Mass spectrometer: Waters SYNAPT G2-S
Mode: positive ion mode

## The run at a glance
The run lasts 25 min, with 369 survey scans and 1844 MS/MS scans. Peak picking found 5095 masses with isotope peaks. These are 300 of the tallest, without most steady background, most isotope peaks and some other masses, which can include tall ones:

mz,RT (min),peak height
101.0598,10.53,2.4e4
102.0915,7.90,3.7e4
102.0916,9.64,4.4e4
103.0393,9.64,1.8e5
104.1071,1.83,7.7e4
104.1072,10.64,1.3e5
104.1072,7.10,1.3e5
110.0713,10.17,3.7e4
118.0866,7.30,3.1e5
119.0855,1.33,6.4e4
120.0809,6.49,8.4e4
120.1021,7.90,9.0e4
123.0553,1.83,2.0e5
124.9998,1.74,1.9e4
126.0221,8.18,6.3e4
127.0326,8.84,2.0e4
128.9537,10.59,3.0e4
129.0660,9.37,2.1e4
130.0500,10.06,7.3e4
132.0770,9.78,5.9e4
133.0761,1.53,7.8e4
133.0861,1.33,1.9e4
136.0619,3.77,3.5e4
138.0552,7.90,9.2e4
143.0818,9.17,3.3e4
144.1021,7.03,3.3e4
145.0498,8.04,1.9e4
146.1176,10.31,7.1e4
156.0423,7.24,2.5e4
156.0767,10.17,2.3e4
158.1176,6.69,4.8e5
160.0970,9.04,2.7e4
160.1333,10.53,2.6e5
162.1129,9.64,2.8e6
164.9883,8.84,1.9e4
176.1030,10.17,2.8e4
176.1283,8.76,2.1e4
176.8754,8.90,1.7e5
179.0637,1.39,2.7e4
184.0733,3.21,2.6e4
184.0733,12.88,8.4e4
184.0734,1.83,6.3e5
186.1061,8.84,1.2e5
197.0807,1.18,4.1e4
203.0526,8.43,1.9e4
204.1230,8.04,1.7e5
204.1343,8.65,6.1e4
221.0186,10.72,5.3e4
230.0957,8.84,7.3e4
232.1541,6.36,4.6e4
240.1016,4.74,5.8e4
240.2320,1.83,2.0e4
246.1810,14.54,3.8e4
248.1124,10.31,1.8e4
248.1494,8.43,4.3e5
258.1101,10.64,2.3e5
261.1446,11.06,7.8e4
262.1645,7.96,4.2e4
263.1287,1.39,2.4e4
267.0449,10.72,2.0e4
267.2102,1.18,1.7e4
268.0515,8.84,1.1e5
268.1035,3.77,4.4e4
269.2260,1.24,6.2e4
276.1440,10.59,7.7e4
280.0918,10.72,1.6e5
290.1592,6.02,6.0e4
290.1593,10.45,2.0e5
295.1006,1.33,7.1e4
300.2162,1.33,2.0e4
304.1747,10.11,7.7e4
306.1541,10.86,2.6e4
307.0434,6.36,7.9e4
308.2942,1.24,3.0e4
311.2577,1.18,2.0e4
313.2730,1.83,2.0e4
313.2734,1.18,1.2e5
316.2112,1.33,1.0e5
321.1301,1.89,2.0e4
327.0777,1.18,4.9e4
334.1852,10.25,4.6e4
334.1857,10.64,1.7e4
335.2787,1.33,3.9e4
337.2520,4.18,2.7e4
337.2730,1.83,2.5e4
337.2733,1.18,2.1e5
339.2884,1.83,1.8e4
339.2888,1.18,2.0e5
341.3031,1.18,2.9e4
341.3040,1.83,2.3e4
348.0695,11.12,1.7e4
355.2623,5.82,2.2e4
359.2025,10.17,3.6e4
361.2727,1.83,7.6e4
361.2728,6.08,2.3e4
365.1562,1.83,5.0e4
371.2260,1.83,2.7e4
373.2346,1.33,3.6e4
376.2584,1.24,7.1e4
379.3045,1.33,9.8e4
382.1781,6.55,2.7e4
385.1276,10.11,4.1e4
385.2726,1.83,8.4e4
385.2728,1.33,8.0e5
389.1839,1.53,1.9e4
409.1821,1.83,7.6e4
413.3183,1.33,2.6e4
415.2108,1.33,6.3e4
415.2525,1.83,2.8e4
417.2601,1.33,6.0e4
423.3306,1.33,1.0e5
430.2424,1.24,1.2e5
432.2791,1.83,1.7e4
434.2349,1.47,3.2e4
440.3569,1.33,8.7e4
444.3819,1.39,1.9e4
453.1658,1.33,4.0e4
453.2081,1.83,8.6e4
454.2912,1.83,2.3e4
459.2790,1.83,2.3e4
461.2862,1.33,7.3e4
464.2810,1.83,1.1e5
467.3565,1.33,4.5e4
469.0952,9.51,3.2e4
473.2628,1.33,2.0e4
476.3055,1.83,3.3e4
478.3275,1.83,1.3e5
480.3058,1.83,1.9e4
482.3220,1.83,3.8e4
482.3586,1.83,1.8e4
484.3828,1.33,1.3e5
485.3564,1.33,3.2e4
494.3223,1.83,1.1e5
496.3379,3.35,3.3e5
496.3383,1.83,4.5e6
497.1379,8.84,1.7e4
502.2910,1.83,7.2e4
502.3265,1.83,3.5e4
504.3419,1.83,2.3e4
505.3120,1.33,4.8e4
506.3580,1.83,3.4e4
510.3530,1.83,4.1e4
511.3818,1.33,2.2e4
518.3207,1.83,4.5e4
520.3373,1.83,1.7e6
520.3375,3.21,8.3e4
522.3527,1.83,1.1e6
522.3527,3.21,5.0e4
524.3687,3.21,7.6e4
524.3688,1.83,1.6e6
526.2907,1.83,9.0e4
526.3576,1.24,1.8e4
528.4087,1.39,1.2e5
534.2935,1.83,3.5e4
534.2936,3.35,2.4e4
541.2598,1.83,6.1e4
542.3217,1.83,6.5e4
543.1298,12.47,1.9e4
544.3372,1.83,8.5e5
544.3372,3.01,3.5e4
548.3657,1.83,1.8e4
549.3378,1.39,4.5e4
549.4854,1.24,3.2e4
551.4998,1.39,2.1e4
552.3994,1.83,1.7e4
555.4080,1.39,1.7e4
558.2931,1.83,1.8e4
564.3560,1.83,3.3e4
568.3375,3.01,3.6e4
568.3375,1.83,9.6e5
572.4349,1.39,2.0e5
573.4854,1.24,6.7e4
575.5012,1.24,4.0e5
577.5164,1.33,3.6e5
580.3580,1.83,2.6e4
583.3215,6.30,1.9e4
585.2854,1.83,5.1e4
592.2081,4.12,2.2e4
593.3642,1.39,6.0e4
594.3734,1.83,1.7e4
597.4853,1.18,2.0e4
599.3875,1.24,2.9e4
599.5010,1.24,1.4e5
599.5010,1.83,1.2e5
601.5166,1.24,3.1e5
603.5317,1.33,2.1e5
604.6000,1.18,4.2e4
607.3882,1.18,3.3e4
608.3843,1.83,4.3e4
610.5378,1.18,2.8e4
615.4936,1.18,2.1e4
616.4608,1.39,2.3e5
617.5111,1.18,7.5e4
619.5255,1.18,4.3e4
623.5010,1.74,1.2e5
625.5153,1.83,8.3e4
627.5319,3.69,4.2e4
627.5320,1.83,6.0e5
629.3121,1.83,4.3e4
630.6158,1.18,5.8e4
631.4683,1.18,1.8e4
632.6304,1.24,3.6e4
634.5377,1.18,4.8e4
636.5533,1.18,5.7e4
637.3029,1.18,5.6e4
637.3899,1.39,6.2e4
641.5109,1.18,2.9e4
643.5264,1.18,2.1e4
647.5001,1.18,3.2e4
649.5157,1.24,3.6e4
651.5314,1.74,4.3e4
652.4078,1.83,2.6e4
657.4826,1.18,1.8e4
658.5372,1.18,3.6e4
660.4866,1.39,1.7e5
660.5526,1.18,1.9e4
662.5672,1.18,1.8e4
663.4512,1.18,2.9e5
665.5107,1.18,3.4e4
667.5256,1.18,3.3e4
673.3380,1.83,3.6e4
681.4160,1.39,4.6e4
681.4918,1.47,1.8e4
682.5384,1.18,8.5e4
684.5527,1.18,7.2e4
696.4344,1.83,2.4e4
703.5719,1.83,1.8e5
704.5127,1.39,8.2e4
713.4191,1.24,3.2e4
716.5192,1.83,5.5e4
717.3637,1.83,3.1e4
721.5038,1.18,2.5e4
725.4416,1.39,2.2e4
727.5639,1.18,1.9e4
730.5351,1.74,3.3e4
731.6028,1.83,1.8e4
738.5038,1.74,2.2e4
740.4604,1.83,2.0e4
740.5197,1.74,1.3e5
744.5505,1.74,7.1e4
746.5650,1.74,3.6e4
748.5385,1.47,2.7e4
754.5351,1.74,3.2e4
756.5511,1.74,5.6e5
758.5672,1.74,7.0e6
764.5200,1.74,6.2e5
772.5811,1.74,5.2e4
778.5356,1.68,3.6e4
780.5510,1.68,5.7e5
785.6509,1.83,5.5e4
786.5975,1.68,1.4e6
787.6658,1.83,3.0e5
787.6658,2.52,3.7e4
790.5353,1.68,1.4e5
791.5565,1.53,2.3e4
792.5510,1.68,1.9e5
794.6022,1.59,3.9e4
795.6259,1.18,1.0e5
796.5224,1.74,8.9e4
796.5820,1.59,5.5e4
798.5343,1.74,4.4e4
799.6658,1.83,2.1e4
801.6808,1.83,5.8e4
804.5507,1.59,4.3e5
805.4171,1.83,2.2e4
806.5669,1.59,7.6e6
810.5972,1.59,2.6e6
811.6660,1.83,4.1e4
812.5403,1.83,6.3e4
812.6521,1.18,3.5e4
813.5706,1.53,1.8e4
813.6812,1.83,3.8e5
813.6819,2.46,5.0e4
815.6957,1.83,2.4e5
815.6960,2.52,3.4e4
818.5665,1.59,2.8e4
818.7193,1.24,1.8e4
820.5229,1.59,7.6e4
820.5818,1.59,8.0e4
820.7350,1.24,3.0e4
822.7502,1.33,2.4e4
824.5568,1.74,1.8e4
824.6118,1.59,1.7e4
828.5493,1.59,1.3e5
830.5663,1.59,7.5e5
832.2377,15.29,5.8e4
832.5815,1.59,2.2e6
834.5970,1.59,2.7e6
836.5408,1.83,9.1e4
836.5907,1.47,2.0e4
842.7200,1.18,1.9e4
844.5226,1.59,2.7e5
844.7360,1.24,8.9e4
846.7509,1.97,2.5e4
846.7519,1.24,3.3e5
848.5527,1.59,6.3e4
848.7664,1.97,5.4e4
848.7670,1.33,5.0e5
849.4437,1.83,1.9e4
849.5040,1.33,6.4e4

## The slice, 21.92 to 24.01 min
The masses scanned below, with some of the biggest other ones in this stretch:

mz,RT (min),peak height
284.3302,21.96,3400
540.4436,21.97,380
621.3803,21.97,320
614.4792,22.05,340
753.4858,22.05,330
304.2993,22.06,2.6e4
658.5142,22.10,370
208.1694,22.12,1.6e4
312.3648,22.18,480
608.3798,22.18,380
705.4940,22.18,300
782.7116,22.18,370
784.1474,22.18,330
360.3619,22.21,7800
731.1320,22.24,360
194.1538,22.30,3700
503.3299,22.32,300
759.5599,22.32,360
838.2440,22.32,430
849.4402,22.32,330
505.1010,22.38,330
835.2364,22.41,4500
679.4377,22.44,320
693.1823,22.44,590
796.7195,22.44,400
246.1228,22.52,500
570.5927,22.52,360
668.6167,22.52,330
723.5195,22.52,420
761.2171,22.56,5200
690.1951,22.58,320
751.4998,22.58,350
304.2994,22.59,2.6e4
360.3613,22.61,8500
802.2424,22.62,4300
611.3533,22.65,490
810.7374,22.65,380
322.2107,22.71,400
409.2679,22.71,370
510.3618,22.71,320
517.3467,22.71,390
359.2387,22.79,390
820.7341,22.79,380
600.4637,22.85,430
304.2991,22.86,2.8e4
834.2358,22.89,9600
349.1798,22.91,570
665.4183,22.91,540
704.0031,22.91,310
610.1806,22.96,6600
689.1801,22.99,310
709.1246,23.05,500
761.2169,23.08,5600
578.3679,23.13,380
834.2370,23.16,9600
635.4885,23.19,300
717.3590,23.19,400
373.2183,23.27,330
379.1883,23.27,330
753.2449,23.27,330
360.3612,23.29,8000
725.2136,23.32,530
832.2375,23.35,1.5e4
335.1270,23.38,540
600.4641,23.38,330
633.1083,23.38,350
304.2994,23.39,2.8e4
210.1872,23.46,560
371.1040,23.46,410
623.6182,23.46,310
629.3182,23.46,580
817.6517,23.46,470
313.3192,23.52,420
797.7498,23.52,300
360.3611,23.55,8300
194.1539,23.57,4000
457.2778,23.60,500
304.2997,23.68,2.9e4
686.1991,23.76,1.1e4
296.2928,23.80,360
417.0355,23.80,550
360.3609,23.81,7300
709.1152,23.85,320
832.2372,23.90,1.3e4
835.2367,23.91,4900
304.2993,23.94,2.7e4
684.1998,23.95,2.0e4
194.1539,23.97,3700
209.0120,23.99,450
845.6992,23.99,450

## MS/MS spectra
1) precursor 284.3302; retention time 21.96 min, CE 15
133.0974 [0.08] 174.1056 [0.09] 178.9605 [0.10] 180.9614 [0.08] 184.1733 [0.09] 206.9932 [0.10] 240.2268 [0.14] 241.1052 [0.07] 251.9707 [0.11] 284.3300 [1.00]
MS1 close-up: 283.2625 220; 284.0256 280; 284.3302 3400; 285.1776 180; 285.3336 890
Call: Best ion formula, uncertain: C19H42N+.

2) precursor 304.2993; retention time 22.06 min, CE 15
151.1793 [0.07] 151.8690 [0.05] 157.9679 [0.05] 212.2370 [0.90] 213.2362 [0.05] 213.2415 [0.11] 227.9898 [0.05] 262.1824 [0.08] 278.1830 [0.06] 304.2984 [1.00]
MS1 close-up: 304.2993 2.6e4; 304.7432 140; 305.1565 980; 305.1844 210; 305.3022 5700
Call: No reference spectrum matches. Formula candidates: C21H38N+, score 0.11.

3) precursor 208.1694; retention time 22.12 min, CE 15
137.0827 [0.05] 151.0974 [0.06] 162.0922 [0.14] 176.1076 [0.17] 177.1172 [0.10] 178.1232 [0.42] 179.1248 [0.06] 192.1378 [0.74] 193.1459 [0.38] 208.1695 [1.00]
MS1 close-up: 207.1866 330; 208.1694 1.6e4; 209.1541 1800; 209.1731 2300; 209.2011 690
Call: Best ion formula, uncertain: C13H22NO+.
Ranked candidates for C13H21NO [M+H]+:
- CC(C)(C)c1ccc(O)c(C(C)(C)C)n1 (in silico) 13%
- other 87%
Assigned peaks:
- 208.1695: precursor
- 193.1459: C12H19NO+•
- 192.1378: C12H18NO+ loss of CH4
- 178.1232: C11H16NO+ loss of C2H6

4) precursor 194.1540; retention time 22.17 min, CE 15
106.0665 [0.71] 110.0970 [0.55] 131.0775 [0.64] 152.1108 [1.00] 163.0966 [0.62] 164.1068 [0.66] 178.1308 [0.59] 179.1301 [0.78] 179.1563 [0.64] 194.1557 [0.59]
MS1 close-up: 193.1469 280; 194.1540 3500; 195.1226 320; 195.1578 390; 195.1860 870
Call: Best ion formula, uncertain: C12H20NO+. A better scan would help confirm this. Some main peaks are unassigned, so the spectrum may be mixed.

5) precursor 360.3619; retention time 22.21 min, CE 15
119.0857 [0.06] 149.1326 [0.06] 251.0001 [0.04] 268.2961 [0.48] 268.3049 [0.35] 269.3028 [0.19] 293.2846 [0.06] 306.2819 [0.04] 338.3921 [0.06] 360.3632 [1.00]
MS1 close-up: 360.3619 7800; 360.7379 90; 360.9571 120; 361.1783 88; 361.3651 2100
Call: Composition C25H46N+; not identified further. A better scan would help confirm this.

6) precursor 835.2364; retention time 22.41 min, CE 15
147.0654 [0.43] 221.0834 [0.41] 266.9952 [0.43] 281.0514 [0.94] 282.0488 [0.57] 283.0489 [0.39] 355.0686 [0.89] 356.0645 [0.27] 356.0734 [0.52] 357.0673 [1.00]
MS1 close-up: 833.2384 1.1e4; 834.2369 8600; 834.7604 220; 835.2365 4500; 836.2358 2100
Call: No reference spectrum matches. No confident formula. Fragments with one fitting formula: 147.0654 C6H11O4+.

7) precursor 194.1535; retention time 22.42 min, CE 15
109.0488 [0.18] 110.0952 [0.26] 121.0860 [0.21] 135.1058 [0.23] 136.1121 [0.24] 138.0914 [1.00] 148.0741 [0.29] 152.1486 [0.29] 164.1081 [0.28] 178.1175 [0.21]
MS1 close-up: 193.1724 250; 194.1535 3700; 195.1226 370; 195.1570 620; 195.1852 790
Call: Best ion formula, uncertain: C12H20NO+. A better scan would help confirm this. Some main peaks are unassigned, so the spectrum may be mixed.

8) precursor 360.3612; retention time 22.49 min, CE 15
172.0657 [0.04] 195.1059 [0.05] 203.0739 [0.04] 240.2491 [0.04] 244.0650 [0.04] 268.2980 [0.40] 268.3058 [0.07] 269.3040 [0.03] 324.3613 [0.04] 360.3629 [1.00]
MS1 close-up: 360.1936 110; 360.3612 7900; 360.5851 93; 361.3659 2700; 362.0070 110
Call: Composition C25H46N+; not identified further. A better scan would help confirm this.

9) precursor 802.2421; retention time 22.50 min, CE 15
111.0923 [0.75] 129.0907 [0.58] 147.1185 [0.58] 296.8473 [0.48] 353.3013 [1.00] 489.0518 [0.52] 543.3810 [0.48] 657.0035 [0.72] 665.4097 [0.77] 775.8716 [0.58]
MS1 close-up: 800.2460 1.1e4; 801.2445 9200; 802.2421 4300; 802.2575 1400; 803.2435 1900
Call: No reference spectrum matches. No confident formula. Fragments with one fitting formula: 129.0907 C7H13O2+, 111.0923 C6H11N2+.

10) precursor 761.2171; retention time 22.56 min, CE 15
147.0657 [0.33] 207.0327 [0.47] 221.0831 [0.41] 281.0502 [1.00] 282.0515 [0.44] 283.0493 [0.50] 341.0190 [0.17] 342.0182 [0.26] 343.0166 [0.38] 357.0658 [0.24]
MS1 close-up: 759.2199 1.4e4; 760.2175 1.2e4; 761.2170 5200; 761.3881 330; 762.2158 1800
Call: Likely siloxane background ion. A better scan would help confirm this.

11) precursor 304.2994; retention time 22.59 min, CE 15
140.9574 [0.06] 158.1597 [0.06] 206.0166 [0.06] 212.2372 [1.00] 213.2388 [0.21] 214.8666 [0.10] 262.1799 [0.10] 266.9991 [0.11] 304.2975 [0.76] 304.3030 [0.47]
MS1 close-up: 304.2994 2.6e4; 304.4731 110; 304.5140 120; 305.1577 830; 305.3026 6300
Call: Benzododecinium, CCCCCCCCCCCC[N+](C)(C)Cc1ccccc1 or a close isomer (C21H38N, [M]+). Likely class: Benzene and substituted derivatives. A better scan would help confirm this.
Assigned peaks:
- 304.3030: precursor
- 304.2975: precursor
- 212.2372: C14H30N+ loss of C7H8

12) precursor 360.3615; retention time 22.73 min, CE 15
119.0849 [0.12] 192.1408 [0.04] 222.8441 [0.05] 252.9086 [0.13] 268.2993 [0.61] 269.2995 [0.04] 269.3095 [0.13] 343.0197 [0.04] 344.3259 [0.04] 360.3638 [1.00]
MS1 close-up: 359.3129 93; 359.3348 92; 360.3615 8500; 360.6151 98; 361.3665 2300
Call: Composition C25H46N+; not identified further.

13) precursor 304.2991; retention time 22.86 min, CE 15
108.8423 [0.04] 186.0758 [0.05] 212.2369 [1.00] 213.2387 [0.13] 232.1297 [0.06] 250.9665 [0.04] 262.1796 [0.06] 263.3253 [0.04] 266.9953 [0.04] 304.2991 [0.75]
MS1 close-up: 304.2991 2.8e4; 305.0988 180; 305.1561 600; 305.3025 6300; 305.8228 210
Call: [M]+ of C21H38N; a weak lead is Benzododecinium, CCCCCCCCCCCC[N+](C)(C)Cc1ccccc1 or something close to it. Likely class: Benzene and substituted derivatives.
Ranked candidates for C21H38N [M]+:
- Benzododecinium, CCCCCCCCCCCC[N+](C)(C)Cc1ccccc1 36%
- other 64%
Assigned peaks:
- 304.2991: precursor
- 212.2369: C14H30N+ loss of C7H8

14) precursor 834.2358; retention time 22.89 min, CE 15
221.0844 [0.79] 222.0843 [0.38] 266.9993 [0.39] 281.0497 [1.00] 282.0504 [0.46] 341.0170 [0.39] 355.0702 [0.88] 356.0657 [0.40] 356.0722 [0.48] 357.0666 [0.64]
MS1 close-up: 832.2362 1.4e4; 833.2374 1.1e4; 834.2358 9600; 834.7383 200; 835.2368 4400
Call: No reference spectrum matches. No confident formula.

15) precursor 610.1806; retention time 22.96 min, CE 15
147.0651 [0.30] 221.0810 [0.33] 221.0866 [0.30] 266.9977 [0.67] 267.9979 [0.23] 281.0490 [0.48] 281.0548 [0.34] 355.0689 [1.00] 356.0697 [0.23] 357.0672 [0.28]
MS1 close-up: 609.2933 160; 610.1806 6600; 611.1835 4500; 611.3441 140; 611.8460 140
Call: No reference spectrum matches. No confident formula. Fragments with one fitting formula: 147.0651 C6H11O4+.

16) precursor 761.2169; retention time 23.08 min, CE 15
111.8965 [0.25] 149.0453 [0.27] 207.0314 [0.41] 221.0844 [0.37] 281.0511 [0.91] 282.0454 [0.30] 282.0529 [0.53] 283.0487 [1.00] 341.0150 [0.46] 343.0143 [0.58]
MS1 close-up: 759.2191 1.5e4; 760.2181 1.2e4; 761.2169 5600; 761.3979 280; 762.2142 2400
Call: Likely siloxane background ion.

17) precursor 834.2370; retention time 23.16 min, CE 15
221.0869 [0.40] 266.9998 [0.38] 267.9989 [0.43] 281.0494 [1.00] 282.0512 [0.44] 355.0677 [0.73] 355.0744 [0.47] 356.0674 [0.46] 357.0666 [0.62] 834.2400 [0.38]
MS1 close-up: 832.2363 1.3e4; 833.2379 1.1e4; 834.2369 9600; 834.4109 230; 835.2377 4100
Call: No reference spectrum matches. No confident formula.

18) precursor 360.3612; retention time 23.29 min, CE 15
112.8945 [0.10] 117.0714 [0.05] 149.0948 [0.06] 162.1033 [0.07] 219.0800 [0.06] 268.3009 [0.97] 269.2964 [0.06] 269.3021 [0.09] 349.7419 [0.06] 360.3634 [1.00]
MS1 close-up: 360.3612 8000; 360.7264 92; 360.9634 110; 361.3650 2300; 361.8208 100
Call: [M]+ of C25H46N; a weak lead is Cetalkonium, CCCCCCCCCCCCCCCC[N+](C)(C)Cc1ccccc1 or something close to it.
Assigned peaks:
- 360.3634: precursor
- 268.3009: C18H38N+ loss of C7H8

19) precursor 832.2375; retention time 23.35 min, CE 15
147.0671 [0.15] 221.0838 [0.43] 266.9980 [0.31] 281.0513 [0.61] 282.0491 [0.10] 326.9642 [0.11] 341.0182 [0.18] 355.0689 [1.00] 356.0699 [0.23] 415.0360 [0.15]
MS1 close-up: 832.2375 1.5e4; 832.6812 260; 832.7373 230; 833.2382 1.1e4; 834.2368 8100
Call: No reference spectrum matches. No confident formula. Fragments with one fitting formula: 147.0671 C7H7N4+.

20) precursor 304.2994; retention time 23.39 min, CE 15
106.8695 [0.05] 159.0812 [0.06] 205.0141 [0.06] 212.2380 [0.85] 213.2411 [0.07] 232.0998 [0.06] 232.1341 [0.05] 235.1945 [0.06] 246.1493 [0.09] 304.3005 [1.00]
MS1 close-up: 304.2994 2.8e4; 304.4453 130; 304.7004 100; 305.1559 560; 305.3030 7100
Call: Benzododecinium, CCCCCCCCCCCC[N+](C)(C)Cc1ccccc1 or a close isomer (C21H38N, [M]+). A better scan would help confirm this.
Assigned peaks:
- 304.3005: precursor
- 212.2380: C14H30N+ loss of C7H8

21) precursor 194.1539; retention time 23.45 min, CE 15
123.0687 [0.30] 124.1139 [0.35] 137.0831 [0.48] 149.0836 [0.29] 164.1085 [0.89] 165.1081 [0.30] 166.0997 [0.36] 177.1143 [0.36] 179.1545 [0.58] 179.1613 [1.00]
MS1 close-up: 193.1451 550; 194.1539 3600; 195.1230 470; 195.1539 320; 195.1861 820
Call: Best ion formula, uncertain: C12H20NO+. A better scan would help confirm this. Some main peaks are unassigned, so the spectrum may be mixed.

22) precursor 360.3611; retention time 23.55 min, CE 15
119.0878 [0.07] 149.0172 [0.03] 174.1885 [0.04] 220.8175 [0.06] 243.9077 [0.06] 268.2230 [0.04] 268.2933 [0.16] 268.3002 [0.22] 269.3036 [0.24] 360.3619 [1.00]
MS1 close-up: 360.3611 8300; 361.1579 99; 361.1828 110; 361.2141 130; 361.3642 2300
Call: Best ion formula, uncertain: C25H46N+.

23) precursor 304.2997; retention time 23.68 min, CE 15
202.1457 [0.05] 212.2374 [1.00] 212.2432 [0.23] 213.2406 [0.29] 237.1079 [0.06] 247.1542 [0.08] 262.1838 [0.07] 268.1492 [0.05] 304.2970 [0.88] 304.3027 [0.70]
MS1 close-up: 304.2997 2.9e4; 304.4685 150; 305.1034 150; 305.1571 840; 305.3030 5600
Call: [M]+ of C21H38N; a weak lead is Benzododecinium, CCCCCCCCCCCC[N+](C)(C)Cc1ccccc1 or something close to it. A better scan would help confirm this.
Ranked candidates for C21H38N [M]+:
- Benzododecinium, CCCCCCCCCCCC[N+](C)(C)Cc1ccccc1 18%
- other 82%
Assigned peaks:
- 304.3027: precursor
- 304.2970: precursor
- 212.2374: C14H30N+ loss of C7H8

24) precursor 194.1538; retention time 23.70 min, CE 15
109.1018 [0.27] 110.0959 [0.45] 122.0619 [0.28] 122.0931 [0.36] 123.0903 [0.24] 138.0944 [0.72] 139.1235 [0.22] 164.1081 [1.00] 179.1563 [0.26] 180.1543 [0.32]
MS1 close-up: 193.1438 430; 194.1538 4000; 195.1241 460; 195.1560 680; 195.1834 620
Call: Best ion formula, uncertain: C12H20NO+. A better scan would help confirm this. Some main peaks are unassigned, so the spectrum may be mixed.

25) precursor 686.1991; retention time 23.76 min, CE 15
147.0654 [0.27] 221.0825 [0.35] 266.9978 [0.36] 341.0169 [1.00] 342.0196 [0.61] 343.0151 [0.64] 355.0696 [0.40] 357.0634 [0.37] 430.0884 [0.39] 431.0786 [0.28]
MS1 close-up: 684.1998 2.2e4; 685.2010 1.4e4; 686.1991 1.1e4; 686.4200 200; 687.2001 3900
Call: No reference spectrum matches. No confident formula. Fragments with one fitting formula: 147.0654 C6H11O4+.

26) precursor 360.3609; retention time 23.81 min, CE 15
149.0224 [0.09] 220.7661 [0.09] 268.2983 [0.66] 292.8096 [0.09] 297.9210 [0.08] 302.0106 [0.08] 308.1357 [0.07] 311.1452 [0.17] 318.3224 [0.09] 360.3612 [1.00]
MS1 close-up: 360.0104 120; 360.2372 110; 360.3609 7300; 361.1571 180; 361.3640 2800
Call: Best ion formula, uncertain: C25H46N+.

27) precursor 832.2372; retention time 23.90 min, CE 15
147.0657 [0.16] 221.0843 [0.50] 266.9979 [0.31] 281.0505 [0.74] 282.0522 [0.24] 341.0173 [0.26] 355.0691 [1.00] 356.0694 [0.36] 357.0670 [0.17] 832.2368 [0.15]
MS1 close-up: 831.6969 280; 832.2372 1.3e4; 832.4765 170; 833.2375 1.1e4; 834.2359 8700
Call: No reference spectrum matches. No confident formula. Fragments with one fitting formula: 147.0657 C6H11O4+.

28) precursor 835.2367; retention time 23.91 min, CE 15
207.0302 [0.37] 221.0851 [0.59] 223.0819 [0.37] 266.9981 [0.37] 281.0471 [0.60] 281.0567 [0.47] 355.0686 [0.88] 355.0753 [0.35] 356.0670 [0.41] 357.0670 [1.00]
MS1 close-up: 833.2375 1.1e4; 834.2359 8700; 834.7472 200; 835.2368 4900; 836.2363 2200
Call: Likely siloxane background ion.

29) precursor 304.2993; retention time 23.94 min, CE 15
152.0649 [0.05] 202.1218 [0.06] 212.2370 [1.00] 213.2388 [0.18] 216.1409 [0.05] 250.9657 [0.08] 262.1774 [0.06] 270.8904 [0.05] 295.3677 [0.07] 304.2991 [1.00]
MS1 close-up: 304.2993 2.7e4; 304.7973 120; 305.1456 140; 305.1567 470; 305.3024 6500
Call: Benzododecinium, CCCCCCCCCCCC[N+](C)(C)Cc1ccccc1 or a close isomer (C21H38N, [M]+). Likely class: Benzene and substituted derivatives. A better scan would help confirm this.
Assigned peaks:
- 304.2991: precursor
- 212.2370: C14H30N+ loss of C7H8

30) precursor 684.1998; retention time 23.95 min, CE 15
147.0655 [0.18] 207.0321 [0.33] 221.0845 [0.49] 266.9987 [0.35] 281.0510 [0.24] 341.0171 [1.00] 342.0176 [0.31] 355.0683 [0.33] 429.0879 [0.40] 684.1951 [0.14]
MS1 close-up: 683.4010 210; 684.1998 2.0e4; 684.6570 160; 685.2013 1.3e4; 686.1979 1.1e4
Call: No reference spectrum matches. No confident formula. Fragments with one fitting formula: 147.0655 C6H11O4+.

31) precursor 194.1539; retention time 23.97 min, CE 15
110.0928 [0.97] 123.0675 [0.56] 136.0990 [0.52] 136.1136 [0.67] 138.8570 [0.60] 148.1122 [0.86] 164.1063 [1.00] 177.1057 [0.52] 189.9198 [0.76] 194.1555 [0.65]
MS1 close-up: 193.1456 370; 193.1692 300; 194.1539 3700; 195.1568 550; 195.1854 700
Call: Best ion formula, uncertain: C12H20NO+. A better scan would help confirm this. Some main peaks are unassigned, so the spectrum may be mixed.

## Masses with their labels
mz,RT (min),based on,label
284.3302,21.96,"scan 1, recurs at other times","tentatively C19H42N+ (perhaps background, or a peak's tail)"
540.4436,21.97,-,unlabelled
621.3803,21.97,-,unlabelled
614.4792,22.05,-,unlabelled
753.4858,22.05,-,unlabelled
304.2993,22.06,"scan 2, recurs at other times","unlabelled (perhaps background, or a peak's tail)"
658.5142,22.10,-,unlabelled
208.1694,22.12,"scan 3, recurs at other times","tentatively C13H22NO+ (perhaps background, or a peak's tail)"
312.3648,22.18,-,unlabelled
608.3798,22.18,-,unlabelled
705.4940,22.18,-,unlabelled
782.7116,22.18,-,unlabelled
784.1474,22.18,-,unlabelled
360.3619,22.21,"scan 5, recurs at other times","probably C25H46N+ (perhaps background, or a peak's tail)"
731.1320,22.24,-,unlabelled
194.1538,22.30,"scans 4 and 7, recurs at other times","tentatively C12H20NO+ (the spectrum may be mixed) (perhaps background, or a peak's tail)"
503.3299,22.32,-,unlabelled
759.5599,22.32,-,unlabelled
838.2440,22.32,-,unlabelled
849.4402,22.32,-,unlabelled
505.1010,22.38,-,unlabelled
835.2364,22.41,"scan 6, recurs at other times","unlabelled (perhaps background, or a peak's tail)"
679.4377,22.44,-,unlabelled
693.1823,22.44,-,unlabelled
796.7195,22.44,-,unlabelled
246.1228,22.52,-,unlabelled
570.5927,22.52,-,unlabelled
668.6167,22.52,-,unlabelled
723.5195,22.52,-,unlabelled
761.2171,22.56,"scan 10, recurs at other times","probably a siloxane background ion (perhaps background, or a peak's tail)"
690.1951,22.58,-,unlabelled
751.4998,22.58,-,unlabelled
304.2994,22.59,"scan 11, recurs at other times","likely Benzododecinium or an isomer, C21H38N [M]+, usually a lab contaminant (perhaps background, or a peak's tail)"
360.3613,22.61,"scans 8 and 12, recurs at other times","probably C25H46N+ (perhaps background, or a peak's tail)"
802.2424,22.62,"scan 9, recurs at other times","unlabelled (perhaps background, or a peak's tail)"
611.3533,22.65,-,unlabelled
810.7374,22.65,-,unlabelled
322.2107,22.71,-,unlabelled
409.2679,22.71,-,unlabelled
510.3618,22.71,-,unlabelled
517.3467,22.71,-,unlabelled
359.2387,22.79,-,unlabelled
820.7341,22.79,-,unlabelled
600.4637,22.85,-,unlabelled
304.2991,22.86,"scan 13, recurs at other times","tentatively Benzododecinium or an isomer, C21H38N [M]+, usually a lab contaminant (perhaps background, or a peak's tail)"
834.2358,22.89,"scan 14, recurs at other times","unlabelled (perhaps background, or a peak's tail)"
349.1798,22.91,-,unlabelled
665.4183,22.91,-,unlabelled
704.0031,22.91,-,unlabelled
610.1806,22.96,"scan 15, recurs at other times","unlabelled (perhaps background, or a peak's tail)"
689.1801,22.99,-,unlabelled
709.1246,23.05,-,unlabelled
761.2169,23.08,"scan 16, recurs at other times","probably a siloxane background ion (perhaps background, or a peak's tail)"
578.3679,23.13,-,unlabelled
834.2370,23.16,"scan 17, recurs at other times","unlabelled (perhaps background, or a peak's tail)"
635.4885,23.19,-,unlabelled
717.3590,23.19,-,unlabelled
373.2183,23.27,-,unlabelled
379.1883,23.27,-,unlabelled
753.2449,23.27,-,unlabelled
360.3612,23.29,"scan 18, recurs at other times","tentatively Cetalkonium or an isomer, C25H46N [M]+, usually a lab contaminant (perhaps background, or a peak's tail)"
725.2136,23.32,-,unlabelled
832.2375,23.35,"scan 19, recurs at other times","unlabelled (perhaps background, or a peak's tail)"
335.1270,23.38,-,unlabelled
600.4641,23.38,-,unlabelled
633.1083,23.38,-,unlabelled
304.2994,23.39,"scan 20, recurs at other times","likely Benzododecinium or an isomer, C21H38N [M]+, usually a lab contaminant (perhaps background, or a peak's tail)"
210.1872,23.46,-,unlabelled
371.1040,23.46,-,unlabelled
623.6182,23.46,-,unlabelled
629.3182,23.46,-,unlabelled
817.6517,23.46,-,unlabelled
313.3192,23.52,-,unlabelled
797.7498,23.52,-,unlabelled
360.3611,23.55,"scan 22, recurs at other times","tentatively C25H46N+ (perhaps background, or a peak's tail)"
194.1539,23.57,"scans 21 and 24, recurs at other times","tentatively C12H20NO+ (the spectrum may be mixed) (perhaps background, or a peak's tail)"
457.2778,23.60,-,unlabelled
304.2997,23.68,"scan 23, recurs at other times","tentatively Benzododecinium or an isomer, C21H38N [M]+, usually a lab contaminant (perhaps background, or a peak's tail)"
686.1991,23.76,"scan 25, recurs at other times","unlabelled (perhaps background, or a peak's tail)"
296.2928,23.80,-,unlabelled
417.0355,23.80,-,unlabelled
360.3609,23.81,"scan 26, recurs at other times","tentatively C25H46N+ (perhaps background, or a peak's tail)"
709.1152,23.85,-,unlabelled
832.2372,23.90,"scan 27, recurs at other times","unlabelled (perhaps background, or a peak's tail)"
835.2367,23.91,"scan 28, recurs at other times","probably a siloxane background ion (perhaps background, or a peak's tail)"
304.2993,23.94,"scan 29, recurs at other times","likely Benzododecinium or an isomer, C21H38N [M]+, usually a lab contaminant (perhaps background, or a peak's tail)"
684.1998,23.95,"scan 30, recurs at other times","unlabelled (perhaps background, or a peak's tail)"
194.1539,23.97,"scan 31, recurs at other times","tentatively C12H20NO+ (the spectrum may be mixed) (perhaps background, or a peak's tail)"
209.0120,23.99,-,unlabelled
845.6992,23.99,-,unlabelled